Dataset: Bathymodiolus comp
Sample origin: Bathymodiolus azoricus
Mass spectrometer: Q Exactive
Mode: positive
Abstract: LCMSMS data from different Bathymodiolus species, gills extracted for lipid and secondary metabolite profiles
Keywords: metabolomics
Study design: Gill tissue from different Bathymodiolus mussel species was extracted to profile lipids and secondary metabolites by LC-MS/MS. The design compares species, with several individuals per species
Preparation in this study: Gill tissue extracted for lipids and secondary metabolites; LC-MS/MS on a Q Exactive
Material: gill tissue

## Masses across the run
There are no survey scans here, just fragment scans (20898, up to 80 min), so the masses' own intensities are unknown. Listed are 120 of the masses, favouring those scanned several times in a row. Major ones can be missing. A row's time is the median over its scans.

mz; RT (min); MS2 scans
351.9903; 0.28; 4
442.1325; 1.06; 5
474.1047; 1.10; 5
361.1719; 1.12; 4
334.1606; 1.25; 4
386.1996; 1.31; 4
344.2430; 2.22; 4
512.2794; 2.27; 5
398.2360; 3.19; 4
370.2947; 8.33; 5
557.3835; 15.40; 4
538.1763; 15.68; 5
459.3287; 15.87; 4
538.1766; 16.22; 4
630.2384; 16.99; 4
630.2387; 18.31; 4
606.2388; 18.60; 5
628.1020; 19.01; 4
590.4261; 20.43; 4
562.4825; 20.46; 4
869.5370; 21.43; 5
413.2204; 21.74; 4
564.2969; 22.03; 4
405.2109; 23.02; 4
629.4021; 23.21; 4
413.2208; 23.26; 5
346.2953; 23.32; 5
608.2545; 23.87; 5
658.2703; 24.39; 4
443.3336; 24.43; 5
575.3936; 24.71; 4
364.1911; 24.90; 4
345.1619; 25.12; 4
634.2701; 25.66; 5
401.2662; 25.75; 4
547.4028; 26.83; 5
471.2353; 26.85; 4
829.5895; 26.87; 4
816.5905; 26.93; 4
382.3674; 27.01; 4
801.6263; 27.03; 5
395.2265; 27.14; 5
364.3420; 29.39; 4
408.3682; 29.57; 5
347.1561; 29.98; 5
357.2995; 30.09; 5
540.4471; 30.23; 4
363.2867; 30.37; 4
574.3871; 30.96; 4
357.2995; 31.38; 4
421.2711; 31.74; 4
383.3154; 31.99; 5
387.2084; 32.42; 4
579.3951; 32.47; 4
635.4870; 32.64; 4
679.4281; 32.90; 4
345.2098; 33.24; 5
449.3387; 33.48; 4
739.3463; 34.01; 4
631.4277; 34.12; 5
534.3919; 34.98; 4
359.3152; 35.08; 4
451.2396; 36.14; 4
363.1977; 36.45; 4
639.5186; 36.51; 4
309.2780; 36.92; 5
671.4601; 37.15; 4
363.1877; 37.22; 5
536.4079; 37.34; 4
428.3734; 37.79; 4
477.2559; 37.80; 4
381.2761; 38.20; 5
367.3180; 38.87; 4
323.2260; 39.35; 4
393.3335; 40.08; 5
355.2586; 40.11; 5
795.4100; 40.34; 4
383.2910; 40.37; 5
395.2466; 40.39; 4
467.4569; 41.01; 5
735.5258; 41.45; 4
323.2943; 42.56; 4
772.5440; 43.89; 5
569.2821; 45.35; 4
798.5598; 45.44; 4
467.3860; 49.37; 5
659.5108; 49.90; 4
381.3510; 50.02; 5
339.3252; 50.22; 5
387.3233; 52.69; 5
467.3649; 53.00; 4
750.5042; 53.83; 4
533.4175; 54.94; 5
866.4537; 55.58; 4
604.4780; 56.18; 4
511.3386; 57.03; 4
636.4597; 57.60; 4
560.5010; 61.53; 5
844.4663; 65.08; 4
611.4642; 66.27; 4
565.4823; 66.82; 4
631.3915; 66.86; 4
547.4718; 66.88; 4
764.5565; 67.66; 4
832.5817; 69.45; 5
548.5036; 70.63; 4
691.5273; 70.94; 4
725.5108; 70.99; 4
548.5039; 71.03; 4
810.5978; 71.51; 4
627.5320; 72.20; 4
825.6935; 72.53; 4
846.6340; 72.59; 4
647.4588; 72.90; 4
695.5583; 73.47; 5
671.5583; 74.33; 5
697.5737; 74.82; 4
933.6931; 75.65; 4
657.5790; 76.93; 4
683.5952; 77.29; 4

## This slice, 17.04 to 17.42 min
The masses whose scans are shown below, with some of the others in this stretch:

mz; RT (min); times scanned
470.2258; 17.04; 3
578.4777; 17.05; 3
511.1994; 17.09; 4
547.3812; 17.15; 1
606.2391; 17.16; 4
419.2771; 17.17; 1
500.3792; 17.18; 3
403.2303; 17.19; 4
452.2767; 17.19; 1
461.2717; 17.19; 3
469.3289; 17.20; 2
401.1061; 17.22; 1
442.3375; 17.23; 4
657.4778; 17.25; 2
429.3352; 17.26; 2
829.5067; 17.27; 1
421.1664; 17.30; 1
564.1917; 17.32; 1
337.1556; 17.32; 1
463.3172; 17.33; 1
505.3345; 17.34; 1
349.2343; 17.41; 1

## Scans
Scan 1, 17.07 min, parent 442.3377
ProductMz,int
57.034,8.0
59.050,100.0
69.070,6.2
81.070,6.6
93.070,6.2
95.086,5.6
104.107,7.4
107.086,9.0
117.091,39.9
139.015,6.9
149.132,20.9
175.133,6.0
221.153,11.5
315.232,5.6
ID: Likely PPG (7), CC(O)COC(C)COC(C)COC(C)COC(C)COC(C)COC(C)CO or a close isomer (C21H44O8, [M+NH4]+). Class: Organooxygen compounds.
Possible structures for C21H44O8 [M+NH4]+ (probability):
0.32 PPG (7), CC(O)COC(C)COC(C)COC(C)COC(C)COC(C)COC(C)CO
0.06 CC(O)COCC(C)OCC(C)OCC(C)OCC(C)OCC(C)OCC(C)O
0.62 other
Peaks:
57.034 C3H5O+
59.050 C3H7O+
69.070 C5H9+
81.070 C6H9+
93.070 C7H9+
95.086 C7H11+
107.086 C8H11+
117.091 C6H13O2+
149.132 C11H17+
175.133 C9H19O3+

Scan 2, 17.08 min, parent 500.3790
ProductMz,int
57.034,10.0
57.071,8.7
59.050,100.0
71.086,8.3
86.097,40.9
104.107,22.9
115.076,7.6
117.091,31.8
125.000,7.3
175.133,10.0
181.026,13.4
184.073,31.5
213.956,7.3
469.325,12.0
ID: Small ions: 117.091 C6H13O2+, 115.076 C6H11O2+, 104.107 C5H14NO+, 86.097 C5H12N+, 71.086 C5H11+, 59.050 C3H7O+, 57.071 C4H9+, 57.034 C3H5O+.

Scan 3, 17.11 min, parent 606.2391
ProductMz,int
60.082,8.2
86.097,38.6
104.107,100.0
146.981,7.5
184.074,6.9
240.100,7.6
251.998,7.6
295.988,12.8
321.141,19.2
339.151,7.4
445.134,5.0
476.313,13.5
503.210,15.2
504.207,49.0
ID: Small ions: 104.107 C5H14NO+, 86.097 C5H12N+, 60.082 C3H10N+.

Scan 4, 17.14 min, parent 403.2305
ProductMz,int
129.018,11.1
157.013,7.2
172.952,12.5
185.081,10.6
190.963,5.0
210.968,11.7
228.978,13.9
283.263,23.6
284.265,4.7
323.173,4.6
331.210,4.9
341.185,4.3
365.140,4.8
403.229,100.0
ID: Not annotated.

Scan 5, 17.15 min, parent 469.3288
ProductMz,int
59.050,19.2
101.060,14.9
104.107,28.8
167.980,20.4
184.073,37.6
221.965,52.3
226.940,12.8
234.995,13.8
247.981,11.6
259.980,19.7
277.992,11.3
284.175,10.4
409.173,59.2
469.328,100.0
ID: Small ions: 104.107 C5H14NO+, 101.060 C5H9O2+, 59.050 C3H7O+.

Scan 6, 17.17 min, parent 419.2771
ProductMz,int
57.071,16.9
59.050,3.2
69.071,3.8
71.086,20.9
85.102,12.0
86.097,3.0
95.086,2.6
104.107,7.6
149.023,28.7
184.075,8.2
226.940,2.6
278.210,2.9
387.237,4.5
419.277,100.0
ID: Small ions: 104.107 C5H14NO+, 95.086 C7H11+, 86.097 C5H12N+, 85.102 C6H13+, 71.086 C5H11+, 69.071 C5H9+, 59.050 C3H7O+, 57.071 C4H9+.

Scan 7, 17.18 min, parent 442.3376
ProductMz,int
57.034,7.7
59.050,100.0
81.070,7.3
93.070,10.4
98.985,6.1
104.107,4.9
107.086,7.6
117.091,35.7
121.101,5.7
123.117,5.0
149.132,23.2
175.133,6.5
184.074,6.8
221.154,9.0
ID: Likely PPG (7), CC(O)COC(C)COC(C)COC(C)COC(C)COC(C)COC(C)CO or a close isomer (C21H44O8, [M+NH4]+). Class: Organooxygen compounds.
Possible structures for C21H44O8 [M+NH4]+ (probability):
0.32 PPG (7), CC(O)COC(C)COC(C)COC(C)COC(C)COC(C)COC(C)CO
0.06 CC(O)COCC(C)OCC(C)OCC(C)OCC(C)OCC(C)OCC(C)O
0.62 other
Peaks:
57.034 C3H5O+
59.050 C3H7O+
81.070 C6H9+
93.070 C7H9+
107.086 C8H11+
117.091 C6H13O2+
121.101 C9H13+
123.117 C9H15+
149.132 C11H17+
175.133 C9H19O3+
221.154 C14H21O2+

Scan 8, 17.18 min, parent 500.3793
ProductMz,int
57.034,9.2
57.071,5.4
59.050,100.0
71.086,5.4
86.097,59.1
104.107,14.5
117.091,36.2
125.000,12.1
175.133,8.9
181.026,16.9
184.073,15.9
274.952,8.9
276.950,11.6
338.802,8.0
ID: Ion formula probably C24H54NO9+.
Peaks:
57.034 C3H5O+
57.071 C4H9+
59.050 C3H7O+
71.086 C5H11+
117.091 C6H13O2+
175.133 C9H19O3+

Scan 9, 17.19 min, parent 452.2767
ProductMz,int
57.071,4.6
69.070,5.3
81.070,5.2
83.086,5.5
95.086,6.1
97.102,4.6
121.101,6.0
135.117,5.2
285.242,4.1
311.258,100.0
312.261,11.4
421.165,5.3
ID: Lipid: LPE 16:1 (C21H42NO7P, [M+H]+).
Peaks:
57.071 C4H9+
69.070 C5H9+
81.070 C6H9+
83.086 C6H11+
95.086 C7H11+
97.102 C7H13+
121.101 C9H13+
135.117 C10H15+
285.242 C17H33O3+
311.258 C19H35O3+

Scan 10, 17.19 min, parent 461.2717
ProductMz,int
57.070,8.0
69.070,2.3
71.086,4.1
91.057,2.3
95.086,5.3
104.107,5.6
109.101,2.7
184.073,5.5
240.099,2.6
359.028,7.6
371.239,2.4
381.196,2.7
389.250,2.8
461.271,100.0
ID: Small ions: 109.101 C8H13+, 104.107 C5H14NO+, 95.086 C7H11+, 71.086 C5H11+, 69.070 C5H9+, 57.070 C4H9+.

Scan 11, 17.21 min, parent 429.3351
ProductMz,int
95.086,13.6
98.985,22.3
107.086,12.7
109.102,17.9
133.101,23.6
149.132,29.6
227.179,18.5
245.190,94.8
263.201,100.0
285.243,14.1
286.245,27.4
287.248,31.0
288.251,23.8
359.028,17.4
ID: The ion is C28H45O3+.
Peaks:
95.086 C7H11+
107.086 C8H11+
109.102 C8H13+
133.101 C10H13+
149.132 C11H17+
227.179 C17H23+
245.190 C17H25O+
263.201 C17H27O2+
285.243 C17H33O3+

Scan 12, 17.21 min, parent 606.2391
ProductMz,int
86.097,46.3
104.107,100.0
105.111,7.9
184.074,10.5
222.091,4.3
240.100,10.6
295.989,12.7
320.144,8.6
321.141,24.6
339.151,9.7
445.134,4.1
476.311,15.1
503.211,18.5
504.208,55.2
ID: Small ions: 104.107 C5H14NO+, 86.097 C5H12N+.

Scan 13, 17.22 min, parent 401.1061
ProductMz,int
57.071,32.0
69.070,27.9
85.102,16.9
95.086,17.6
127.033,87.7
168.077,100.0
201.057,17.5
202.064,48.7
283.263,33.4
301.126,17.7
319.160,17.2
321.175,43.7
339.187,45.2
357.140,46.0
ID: Ion C14H21N6O4S2+, likely [M+H]+ of C14H20N6O4S2; structure open.
Possible structures for C14H20N6O4S2 [M+H]+ (probability):
0.26 ovothiol A disulfide, Cn1cnc(SSc2ncn(C)c2CC(N)C(=O)O)c1CC(N)C(=O)O
0.15 Cn1cnc(CC(N)C(=O)O)c1SSc1c(CC(N)C(=O)O)ncn1C
0.59 other
Peaks:
57.071 C4H9+
69.070 C5H9+
85.102 C6H13+
95.086 C7H11+
127.033 C5H7N2S+
168.077 C7H10N3O2+
202.064 C7H12N3O2S+

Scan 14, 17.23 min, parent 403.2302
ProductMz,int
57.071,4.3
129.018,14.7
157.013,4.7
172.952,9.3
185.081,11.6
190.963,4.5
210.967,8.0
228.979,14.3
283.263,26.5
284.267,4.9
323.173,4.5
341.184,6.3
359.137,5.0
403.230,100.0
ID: Small ions: 57.071 C4H9+.

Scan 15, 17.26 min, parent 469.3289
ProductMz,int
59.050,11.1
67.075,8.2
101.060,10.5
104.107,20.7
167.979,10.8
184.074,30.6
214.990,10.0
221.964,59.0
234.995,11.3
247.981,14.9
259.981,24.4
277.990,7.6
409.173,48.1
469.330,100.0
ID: Small ions: 104.107 C5H14NO+, 101.060 C5H9O2+, 59.050 C3H7O+.

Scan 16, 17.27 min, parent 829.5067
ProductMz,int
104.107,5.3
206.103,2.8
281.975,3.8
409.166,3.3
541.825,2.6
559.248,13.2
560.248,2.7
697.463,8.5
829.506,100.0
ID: Ion formula probably C43H69N6O10+.
Peaks:
104.107 C5H14NO+
206.103 C8H16NO5+
697.463 C37H65N2O10+
829.506 C43H69N6O10+ (precursor)

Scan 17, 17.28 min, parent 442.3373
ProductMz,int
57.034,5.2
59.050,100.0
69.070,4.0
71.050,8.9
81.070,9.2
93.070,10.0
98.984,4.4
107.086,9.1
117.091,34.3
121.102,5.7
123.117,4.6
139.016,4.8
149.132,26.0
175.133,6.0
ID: Likely PPG (7), CC(O)COC(C)COC(C)COC(C)COC(C)COC(C)COC(C)CO or a close isomer (C21H44O8, [M+NH4]+). Class: Organooxygen compounds.
Possible structures for C21H44O8 [M+NH4]+ (probability):
0.32 PPG (7), CC(O)COC(C)COC(C)COC(C)COC(C)COC(C)COC(C)CO
0.06 CC(O)COCC(C)OCC(C)OCC(C)OCC(C)OCC(C)OCC(C)O
0.62 other
Peaks:
57.034 C3H5O+
59.050 C3H7O+
69.070 C5H9+
71.050 C4H7O+
81.070 C6H9+
93.070 C7H9+
107.086 C8H11+
117.091 C6H13O2+
121.102 C9H13+
123.117 C9H15+
149.132 C11H17+
175.133 C9H19O3+

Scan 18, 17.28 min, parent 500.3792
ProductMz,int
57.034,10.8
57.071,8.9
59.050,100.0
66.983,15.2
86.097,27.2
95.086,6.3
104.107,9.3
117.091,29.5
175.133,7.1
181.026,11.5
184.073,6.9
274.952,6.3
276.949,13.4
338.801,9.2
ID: Ion formula probably C24H54NO9+. Class: Organooxygen compounds.
Peaks:
57.034 C3H5O+
57.071 C4H9+
59.050 C3H7O+
95.086 C7H11+
117.091 C6H13O2+
175.133 C9H19O3+

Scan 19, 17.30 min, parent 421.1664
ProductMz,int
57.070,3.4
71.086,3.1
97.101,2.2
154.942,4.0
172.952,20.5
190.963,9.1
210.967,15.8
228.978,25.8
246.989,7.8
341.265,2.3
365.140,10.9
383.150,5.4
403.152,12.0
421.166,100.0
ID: Small ions: 97.101 C7H13+, 71.086 C5H11+, 57.070 C4H9+.

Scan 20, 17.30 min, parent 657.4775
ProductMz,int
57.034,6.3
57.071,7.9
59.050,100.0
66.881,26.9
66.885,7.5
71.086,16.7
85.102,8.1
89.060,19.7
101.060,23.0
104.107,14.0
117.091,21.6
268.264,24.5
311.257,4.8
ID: Tentatively PPG (11), CC(O)COC(C)COC(C)COC(C)COC(C)COC(C)COC(C)COC(C)COC(C)COC(C)COC(C)CO (C33H68O12, [M+H]+). Class: Organooxygen compounds.
Possible structures for C33H68O12 [M+H]+ (probability):
0.66 PPG (11), CC(O)COC(C)COC(C)COC(C)COC(C)COC(C)COC(C)COC(C)COC(C)COC(C)COC(C)CO
0.34 other
Peaks:
57.034 C3H5O+
57.071 C4H9+
59.050 C3H7O+
71.086 C5H11+
85.102 C6H13+
89.060 C4H9O2+
101.060 C5H9O2+
117.091 C6H13O2+

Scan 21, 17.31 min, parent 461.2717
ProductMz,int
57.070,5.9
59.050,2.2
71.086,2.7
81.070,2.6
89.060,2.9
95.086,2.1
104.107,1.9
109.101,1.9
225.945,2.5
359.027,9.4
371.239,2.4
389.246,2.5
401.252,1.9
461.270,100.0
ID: Neutral losses: C2H4O2 to 401.252. Small ions: 109.101 C8H13+, 104.107 C5H14NO+, 95.086 C7H11+, 89.060 C4H9O2+, 81.070 C6H9+, 71.086 C5H11+, 59.050 C3H7O+, 57.070 C4H9+.

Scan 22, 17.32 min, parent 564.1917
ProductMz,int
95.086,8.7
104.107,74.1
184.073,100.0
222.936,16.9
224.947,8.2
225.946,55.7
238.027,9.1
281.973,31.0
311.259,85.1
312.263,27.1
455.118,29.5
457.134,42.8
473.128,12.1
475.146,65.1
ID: Small ions: 104.107 C5H14NO+, 95.086 C7H11+.

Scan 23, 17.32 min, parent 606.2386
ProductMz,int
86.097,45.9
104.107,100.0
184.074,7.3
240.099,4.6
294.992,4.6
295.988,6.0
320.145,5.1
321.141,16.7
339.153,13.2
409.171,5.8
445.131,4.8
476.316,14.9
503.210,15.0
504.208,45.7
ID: Small ions: 104.107 C5H14NO+, 86.097 C5H12N+.

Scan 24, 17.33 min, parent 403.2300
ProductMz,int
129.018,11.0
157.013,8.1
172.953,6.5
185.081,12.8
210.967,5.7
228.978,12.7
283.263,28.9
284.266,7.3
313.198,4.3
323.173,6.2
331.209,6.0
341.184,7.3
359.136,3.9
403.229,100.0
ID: No annotation.

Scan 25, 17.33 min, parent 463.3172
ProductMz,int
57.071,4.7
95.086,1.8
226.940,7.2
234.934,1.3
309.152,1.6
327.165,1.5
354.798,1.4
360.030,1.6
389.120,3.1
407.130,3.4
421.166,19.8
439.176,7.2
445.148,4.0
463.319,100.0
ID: Small ions: 95.086 C7H11+.

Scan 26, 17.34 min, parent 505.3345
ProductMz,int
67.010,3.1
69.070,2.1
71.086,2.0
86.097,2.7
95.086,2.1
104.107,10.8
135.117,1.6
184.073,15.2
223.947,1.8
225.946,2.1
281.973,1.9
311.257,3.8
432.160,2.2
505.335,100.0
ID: Small ions: 135.117 C10H15+, 104.107 C5H14NO+, 95.086 C7H11+, 86.097 C5H12N+, 71.086 C5H11+, 69.070 C5H9+.

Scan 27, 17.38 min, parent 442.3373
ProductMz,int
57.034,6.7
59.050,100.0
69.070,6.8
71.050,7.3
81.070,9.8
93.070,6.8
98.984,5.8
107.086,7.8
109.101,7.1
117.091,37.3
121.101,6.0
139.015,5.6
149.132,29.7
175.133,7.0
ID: Likely PPG (7), CC(O)COC(C)COC(C)COC(C)COC(C)COC(C)COC(C)CO or a close isomer (C21H44O8, [M+NH4]+). Class: Organooxygen compounds.
Possible structures for C21H44O8 [M+NH4]+ (probability):
0.32 PPG (7), CC(O)COC(C)COC(C)COC(C)COC(C)COC(C)COC(C)CO
0.06 CC(O)COCC(C)OCC(C)OCC(C)OCC(C)OCC(C)OCC(C)O
0.62 other
Peaks:
57.034 C3H5O+
59.050 C3H7O+
69.070 C5H9+
71.050 C4H7O+
81.070 C6H9+
93.070 C7H9+
107.086 C8H11+
109.101 C8H13+
117.091 C6H13O2+
121.101 C9H13+
149.132 C11H17+
175.133 C9H19O3+

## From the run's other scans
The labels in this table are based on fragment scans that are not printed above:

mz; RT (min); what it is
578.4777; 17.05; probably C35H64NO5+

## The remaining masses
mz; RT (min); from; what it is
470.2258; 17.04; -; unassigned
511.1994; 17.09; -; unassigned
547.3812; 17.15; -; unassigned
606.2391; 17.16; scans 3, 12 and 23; unassigned
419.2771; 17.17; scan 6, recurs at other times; unassigned (perhaps background, or a peak's tail)
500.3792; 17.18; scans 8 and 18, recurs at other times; tentatively C24H54NO9+ (perhaps background, or a peak's tail)
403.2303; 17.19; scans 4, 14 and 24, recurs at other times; unassigned (perhaps background, or a peak's tail)
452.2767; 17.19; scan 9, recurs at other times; LPE 16:1, C21H42NO7P [M+H]+ (perhaps background, or a peak's tail)
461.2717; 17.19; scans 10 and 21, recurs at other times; unassigned (perhaps background, or a peak's tail)
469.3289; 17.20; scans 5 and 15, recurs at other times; unassigned (perhaps background, or a peak's tail)
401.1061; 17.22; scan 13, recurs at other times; probably C14H20N6O4S2 [M+H]+ (perhaps background, or a peak's tail)
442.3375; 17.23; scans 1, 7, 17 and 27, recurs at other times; likely PPG (7) or an isomer, C21H44O8 [M+NH4]+, usually a lab contaminant (perhaps background, or a peak's tail)
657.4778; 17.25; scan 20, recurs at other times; tentatively PPG (11), C33H68O12 [M+H]+, usually a lab contaminant (perhaps background, or a peak's tail)
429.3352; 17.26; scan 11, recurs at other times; C28H45O3+ (perhaps background, or a peak's tail)
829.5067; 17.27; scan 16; tentatively C43H69N6O10+
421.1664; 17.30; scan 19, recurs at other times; unassigned (perhaps background, or a peak's tail)
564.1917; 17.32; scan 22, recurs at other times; unassigned (perhaps background, or a peak's tail)
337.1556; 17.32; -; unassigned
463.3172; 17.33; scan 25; unassigned
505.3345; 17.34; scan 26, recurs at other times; unassigned (perhaps background, or a peak's tail)
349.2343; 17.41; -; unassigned